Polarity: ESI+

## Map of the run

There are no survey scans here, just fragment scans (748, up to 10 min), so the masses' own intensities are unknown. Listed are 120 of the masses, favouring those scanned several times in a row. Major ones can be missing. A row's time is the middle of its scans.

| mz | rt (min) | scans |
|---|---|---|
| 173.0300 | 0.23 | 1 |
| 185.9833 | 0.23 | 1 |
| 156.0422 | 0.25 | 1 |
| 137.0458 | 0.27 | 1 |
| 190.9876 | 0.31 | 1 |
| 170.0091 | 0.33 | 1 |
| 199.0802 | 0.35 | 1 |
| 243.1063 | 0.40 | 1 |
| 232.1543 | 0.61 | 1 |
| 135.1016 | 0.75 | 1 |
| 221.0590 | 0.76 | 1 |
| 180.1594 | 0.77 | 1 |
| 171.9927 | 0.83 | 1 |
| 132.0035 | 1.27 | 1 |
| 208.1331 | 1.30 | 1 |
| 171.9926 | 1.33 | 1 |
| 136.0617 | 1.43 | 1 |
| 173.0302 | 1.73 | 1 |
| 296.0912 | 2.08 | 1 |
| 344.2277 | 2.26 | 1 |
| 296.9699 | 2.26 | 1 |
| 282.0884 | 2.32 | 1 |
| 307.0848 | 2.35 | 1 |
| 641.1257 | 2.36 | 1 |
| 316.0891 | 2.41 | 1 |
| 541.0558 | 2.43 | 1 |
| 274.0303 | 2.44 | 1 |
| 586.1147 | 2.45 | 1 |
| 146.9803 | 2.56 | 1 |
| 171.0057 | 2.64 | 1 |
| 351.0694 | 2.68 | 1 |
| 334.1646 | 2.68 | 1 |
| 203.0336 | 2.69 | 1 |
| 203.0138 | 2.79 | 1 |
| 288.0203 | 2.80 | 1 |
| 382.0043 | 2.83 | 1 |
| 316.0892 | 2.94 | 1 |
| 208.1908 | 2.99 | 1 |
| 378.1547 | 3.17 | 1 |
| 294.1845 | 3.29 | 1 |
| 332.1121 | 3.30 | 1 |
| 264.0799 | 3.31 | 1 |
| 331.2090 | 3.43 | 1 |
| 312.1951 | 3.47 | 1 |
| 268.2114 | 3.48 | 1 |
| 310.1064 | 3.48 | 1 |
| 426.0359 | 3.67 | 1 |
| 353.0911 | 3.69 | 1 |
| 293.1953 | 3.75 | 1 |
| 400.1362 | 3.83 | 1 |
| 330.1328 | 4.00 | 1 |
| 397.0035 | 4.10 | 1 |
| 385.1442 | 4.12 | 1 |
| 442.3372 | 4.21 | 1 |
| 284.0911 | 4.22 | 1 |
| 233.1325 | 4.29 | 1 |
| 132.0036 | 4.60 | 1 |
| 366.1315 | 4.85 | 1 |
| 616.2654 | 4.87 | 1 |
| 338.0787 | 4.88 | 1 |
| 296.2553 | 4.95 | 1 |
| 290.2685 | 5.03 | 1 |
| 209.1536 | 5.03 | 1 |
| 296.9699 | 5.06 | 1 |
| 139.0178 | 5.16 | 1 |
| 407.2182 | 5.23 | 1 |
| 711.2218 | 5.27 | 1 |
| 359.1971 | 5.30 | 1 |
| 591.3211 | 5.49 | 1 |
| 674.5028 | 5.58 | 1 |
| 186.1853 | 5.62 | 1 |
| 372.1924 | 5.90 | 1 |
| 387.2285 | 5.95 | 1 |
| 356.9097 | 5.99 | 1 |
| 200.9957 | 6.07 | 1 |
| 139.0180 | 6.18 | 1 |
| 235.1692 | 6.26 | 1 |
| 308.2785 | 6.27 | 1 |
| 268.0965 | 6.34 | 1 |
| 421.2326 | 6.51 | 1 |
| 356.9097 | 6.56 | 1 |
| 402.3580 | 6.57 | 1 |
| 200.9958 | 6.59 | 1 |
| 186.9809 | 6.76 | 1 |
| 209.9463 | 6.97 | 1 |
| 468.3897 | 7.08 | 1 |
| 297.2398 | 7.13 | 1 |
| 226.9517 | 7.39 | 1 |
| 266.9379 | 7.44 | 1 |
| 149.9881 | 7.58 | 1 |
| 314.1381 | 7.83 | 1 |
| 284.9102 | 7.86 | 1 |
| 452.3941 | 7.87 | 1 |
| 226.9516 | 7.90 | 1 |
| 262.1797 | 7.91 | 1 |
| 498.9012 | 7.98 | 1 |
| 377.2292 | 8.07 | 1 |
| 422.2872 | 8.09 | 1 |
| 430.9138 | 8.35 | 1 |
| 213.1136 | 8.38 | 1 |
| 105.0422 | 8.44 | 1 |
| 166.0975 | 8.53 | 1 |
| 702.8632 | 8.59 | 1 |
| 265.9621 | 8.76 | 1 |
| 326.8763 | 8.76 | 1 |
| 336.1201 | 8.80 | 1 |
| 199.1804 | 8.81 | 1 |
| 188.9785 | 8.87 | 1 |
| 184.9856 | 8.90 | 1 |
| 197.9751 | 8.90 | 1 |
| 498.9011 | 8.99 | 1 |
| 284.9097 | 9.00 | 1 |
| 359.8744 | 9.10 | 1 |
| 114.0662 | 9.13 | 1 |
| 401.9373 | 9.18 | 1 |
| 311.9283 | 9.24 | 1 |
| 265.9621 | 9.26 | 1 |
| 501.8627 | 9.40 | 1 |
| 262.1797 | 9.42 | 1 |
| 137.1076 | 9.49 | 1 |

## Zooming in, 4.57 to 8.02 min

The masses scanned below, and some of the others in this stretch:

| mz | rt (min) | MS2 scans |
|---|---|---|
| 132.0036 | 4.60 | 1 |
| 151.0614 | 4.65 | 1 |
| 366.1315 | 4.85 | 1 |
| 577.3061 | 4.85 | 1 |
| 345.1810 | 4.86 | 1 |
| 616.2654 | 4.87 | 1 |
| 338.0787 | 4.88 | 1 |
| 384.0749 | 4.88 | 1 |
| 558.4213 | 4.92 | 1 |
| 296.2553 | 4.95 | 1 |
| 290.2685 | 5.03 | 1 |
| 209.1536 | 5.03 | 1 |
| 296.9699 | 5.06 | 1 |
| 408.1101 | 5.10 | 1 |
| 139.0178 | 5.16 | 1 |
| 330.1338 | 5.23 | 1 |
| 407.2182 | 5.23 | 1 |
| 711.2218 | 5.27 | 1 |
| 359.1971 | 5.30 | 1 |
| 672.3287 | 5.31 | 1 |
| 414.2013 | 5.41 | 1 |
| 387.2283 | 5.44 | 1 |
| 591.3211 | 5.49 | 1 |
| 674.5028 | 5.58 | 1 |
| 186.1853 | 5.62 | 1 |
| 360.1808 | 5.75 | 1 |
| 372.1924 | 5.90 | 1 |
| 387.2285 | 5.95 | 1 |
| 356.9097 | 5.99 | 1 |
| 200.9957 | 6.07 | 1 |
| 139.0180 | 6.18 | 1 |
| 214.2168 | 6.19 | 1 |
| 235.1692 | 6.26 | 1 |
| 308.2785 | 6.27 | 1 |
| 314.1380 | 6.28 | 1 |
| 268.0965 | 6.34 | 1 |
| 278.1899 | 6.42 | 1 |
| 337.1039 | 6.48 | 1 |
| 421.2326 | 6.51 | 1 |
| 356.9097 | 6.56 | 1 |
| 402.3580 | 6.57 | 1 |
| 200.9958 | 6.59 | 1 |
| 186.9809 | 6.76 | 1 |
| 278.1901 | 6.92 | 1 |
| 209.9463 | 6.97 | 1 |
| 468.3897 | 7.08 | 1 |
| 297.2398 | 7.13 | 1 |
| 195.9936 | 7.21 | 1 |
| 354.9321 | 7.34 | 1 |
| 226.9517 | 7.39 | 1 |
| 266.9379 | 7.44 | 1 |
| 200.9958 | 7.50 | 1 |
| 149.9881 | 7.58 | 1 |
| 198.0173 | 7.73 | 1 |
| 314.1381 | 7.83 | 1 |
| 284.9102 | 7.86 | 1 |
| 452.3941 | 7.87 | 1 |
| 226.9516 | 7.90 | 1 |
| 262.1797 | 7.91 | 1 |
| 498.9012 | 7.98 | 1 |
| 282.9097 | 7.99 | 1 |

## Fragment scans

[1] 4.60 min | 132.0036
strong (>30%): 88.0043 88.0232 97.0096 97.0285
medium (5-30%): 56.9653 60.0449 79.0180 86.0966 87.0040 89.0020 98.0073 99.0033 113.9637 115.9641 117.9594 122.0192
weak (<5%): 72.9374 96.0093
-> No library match. No confident formula.

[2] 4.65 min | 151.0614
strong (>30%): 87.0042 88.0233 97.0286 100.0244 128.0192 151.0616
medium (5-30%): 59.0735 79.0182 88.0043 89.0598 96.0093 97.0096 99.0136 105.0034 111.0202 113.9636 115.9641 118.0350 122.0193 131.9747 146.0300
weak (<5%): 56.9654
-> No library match. No confident formula.

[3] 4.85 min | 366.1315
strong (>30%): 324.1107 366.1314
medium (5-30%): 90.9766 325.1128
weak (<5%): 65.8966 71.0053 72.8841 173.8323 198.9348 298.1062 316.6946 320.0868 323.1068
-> Composition C19H21NNaO5+; not identified further. Another ion of the same compound would help confirm this.

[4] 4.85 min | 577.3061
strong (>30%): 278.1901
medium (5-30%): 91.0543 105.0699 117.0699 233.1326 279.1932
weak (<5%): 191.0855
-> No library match. No confident formula.

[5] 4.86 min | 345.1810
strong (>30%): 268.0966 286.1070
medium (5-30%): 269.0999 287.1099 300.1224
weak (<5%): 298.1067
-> Best ion formula, uncertain: C19H25N2O4+.
Peak assignments: 300.1224 = C17H18NO4+ (C2H7N lost) | 286.1070 = C16H16NO4+ (C3H9N lost) | 268.0966 = C16H14NO3+
Chance of each structure for C19H21NO4 [M+NH4]+: 0.12 CCCOC(=O)c1cccc(N2C(=O)C3C4CCC(C4)C3C2=O)c1 | 0.08 CC(C)OC(=O)c1cccc(N2C(=O)C3C4CCC(C4)C3C2=O)c1 | 0.04 CC(C)OC(=O)c1cc2cc3c4c(c2oc1=O)CCCN4CCC3 | 0.76 other

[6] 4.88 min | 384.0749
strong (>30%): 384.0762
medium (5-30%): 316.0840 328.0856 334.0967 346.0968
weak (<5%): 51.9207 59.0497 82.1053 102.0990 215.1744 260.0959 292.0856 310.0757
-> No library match. No confident formula. Losses from the precursor: C2H2O3 to 310.0757.

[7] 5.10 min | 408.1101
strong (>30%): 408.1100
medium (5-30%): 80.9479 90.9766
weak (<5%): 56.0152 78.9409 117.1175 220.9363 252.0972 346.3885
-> Composition C18H19N5NaO3S+; not identified further. Another ion of the same compound would help confirm this.

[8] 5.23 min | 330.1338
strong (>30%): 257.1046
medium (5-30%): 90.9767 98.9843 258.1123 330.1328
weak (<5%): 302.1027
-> Best ion formula, uncertain: C18H20NO5+.
Peak assignments: 330.1328 = C18H20NO5+ (precursor) | 258.1123 = C15H16NO3+ (C3H4O2 lost) | 257.1046 = C15H15NO3+•

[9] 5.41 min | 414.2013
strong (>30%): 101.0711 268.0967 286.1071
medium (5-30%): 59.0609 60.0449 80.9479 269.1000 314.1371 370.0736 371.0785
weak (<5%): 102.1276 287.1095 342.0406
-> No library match. Tentative formulas, best first: C22H28N3O5+ 0.43.

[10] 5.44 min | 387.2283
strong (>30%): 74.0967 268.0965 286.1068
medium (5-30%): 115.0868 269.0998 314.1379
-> Ion C22H31N2O4+, likely [M+H]+ of C22H30N2O4; structure open.
Peak assignments: 314.1379 = C18H20NO4+ (C4H11N lost) | 286.1068 = C16H16NO4+ | 115.0868 = C5H11N2O+ | 74.0967 = C4H12N+

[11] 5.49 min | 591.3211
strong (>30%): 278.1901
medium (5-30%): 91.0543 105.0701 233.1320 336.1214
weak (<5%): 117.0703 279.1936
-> Best ion formula, uncertain: C38H43N2O4+. This scan alone may not settle the call.
Peak assignments: 278.1901 = C20H24N+ | 233.1320 = C18H17+ | 117.0703 = C9H9+ | 105.0701 = C8H9+ | 91.0543 = C7H7+

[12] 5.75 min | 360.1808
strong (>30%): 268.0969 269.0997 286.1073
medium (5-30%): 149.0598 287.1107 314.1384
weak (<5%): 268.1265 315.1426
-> Best ion formula, uncertain: C20H26NO5+. Some main peaks are unassigned, so the spectrum may be mixed.

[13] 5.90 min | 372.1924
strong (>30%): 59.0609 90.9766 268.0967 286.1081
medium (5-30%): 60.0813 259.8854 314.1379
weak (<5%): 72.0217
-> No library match. No confident formula.

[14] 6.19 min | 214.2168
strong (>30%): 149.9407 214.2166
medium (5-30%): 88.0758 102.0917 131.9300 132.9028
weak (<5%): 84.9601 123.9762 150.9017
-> Ion C13H28NO+, likely [M+H]+ of C13H27NO; structure open.

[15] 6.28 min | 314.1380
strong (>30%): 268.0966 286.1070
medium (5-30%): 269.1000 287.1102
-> Likely Coumarin 314, CCOC(=O)c1cc2cc3c4c(c2oc1=O)CCCN4CCC3 or a close isomer (C18H19NO4, [M+H]+). Likely class: Coumarins and derivatives.
Peak assignments: 286.1070 = C16H16NO4+ (C2H4 lost) | 268.0966 = C16H14NO3+ (C2H6O lost)
Chance of each structure for C18H19NO4 [M+H]+: 0.48 Coumarin 314, CCOC(=O)c1cc2cc3c4c(c2oc1=O)CCCN4CCC3 | 0.52 other

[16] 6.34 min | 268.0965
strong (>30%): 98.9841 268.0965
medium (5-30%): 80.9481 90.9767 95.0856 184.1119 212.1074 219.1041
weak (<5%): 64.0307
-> Best ion formula, uncertain: C16H14NO3+. This scan alone may not settle the call.

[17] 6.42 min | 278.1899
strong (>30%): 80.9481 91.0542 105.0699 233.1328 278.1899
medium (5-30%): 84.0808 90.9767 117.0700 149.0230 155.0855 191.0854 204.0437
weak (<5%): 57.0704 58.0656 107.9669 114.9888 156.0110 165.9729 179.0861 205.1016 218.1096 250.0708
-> Composition C20H24N+; not identified further. Likely class: Dibenzocycloheptenes.
Peak assignments: 278.1899 = C20H24N+ (precursor) | 233.1328 = C18H17+ (C2H7N lost) | 218.1096 = C17H14+• | 205.1016 = C16H13+ (C4H11N lost) | 191.0854 = C15H11+ (C5H13N lost) | 179.0861 = C14H11+ (C6H13N lost) | 155.0855 = C12H11+ | 117.0700 = C9H9+ | 105.0699 = C8H9+ | 91.0542 = C7H7+ | 84.0808 = C5H10N+ | 58.0656 = C3H8N+ | 57.0704 = C4H9+

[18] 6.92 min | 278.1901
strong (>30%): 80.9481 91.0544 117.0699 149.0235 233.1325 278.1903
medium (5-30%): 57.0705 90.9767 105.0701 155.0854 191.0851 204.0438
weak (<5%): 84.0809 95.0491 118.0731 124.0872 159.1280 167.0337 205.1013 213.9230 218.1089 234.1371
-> Composition C20H24N+; not identified further. Likely class: Dibenzocycloheptenes.
Peak assignments: 278.1903 = C20H24N+ (precursor) | 233.1325 = C18H17+ (C2H7N lost) | 205.1013 = C16H13+ (C4H11N lost) | 191.0851 = C15H11+ (C5H13N lost) | 155.0854 = C12H11+ | 117.0699 = C9H9+ | 105.0701 = C8H9+ | 91.0544 = C7H7+ | 84.0809 = C5H10N+ | 57.0705 = C4H9+

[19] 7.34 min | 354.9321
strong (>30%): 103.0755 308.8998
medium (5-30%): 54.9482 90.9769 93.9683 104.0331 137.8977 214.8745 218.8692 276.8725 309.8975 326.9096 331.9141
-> Likely inorganic or metal-containing ion.

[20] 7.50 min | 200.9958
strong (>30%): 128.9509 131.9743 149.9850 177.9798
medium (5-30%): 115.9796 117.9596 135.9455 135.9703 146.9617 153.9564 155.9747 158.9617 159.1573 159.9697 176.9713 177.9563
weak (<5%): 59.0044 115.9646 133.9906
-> Likely inorganic or metal-containing ion.

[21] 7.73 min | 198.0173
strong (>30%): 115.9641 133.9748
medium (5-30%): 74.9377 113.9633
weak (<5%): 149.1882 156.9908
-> Likely inorganic or metal-containing ion.

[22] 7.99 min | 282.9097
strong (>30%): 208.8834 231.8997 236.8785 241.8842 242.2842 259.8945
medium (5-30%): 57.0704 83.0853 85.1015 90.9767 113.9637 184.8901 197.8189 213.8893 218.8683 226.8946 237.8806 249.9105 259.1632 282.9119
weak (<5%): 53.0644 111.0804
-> Likely inorganic or metal-containing ion.

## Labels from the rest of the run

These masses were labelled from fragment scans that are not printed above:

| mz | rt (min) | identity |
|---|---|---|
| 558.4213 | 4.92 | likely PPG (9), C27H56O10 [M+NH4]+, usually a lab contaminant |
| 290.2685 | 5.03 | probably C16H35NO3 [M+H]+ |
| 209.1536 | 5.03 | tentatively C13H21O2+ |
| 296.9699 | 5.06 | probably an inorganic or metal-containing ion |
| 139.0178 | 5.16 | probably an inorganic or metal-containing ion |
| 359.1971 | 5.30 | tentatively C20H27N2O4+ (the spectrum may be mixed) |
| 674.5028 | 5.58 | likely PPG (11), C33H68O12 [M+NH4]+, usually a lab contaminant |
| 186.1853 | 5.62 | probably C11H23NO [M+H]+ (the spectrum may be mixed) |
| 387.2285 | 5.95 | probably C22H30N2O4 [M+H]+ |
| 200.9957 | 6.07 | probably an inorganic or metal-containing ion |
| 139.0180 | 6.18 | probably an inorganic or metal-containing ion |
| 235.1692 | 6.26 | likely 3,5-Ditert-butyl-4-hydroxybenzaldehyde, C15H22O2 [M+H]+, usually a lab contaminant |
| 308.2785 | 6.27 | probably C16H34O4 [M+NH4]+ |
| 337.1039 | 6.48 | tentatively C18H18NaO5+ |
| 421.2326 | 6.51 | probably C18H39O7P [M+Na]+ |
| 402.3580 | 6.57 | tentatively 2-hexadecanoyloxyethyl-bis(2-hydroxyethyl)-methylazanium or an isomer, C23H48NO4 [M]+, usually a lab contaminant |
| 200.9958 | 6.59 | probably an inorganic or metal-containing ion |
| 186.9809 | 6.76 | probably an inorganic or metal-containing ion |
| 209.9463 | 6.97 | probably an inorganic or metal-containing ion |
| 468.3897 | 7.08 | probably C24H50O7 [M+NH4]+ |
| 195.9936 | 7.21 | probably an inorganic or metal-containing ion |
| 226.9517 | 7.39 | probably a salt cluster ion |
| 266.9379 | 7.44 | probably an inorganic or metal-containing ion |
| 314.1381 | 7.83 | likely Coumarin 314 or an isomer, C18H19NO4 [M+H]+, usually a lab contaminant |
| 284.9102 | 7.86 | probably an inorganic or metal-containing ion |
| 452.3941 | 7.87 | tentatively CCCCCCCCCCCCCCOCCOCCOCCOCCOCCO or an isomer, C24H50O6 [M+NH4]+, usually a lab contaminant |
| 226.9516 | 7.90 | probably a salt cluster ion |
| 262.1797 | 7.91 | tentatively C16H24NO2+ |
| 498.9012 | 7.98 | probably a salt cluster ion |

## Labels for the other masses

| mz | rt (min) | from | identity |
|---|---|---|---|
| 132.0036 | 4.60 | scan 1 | not assigned |
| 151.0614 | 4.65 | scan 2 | not assigned |
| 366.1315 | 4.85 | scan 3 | probably C19H21NNaO5+ |
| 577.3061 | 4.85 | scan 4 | not assigned |
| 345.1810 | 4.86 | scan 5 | tentatively C19H25N2O4+ |
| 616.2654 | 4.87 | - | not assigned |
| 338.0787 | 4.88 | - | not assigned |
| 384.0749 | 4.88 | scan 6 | not assigned |
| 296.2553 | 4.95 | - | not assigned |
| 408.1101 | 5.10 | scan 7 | probably C18H19N5NaO3S+ |
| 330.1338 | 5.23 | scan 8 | tentatively C18H20NO5+ |
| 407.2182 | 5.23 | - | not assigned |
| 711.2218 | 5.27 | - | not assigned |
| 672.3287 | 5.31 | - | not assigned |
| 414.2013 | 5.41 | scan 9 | not assigned |
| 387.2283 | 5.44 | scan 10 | probably C22H30N2O4 [M+H]+ |
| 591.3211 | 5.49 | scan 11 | tentatively C38H43N2O4+ |
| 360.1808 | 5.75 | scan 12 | tentatively C20H26NO5+ (the spectrum may be mixed) |
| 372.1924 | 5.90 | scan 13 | not assigned |
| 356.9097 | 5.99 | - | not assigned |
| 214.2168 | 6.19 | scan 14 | probably C13H27NO [M+H]+ |
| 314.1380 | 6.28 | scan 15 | likely Coumarin 314 or an isomer, C18H19NO4 [M+H]+, usually a lab contaminant |
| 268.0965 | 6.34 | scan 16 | tentatively C16H14NO3+ |
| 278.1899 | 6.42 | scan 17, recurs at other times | C20H24N+ (perhaps background, or a peak's tail) |
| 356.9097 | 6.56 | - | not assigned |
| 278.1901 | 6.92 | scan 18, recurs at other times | C20H24N+ (perhaps background, or a peak's tail) |
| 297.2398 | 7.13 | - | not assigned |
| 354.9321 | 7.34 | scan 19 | probably an inorganic or metal-containing ion |
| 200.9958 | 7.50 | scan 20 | probably an inorganic or metal-containing ion |
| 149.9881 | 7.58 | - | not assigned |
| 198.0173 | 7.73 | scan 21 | probably an inorganic or metal-containing ion |
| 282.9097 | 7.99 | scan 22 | probably an inorganic or metal-containing ion |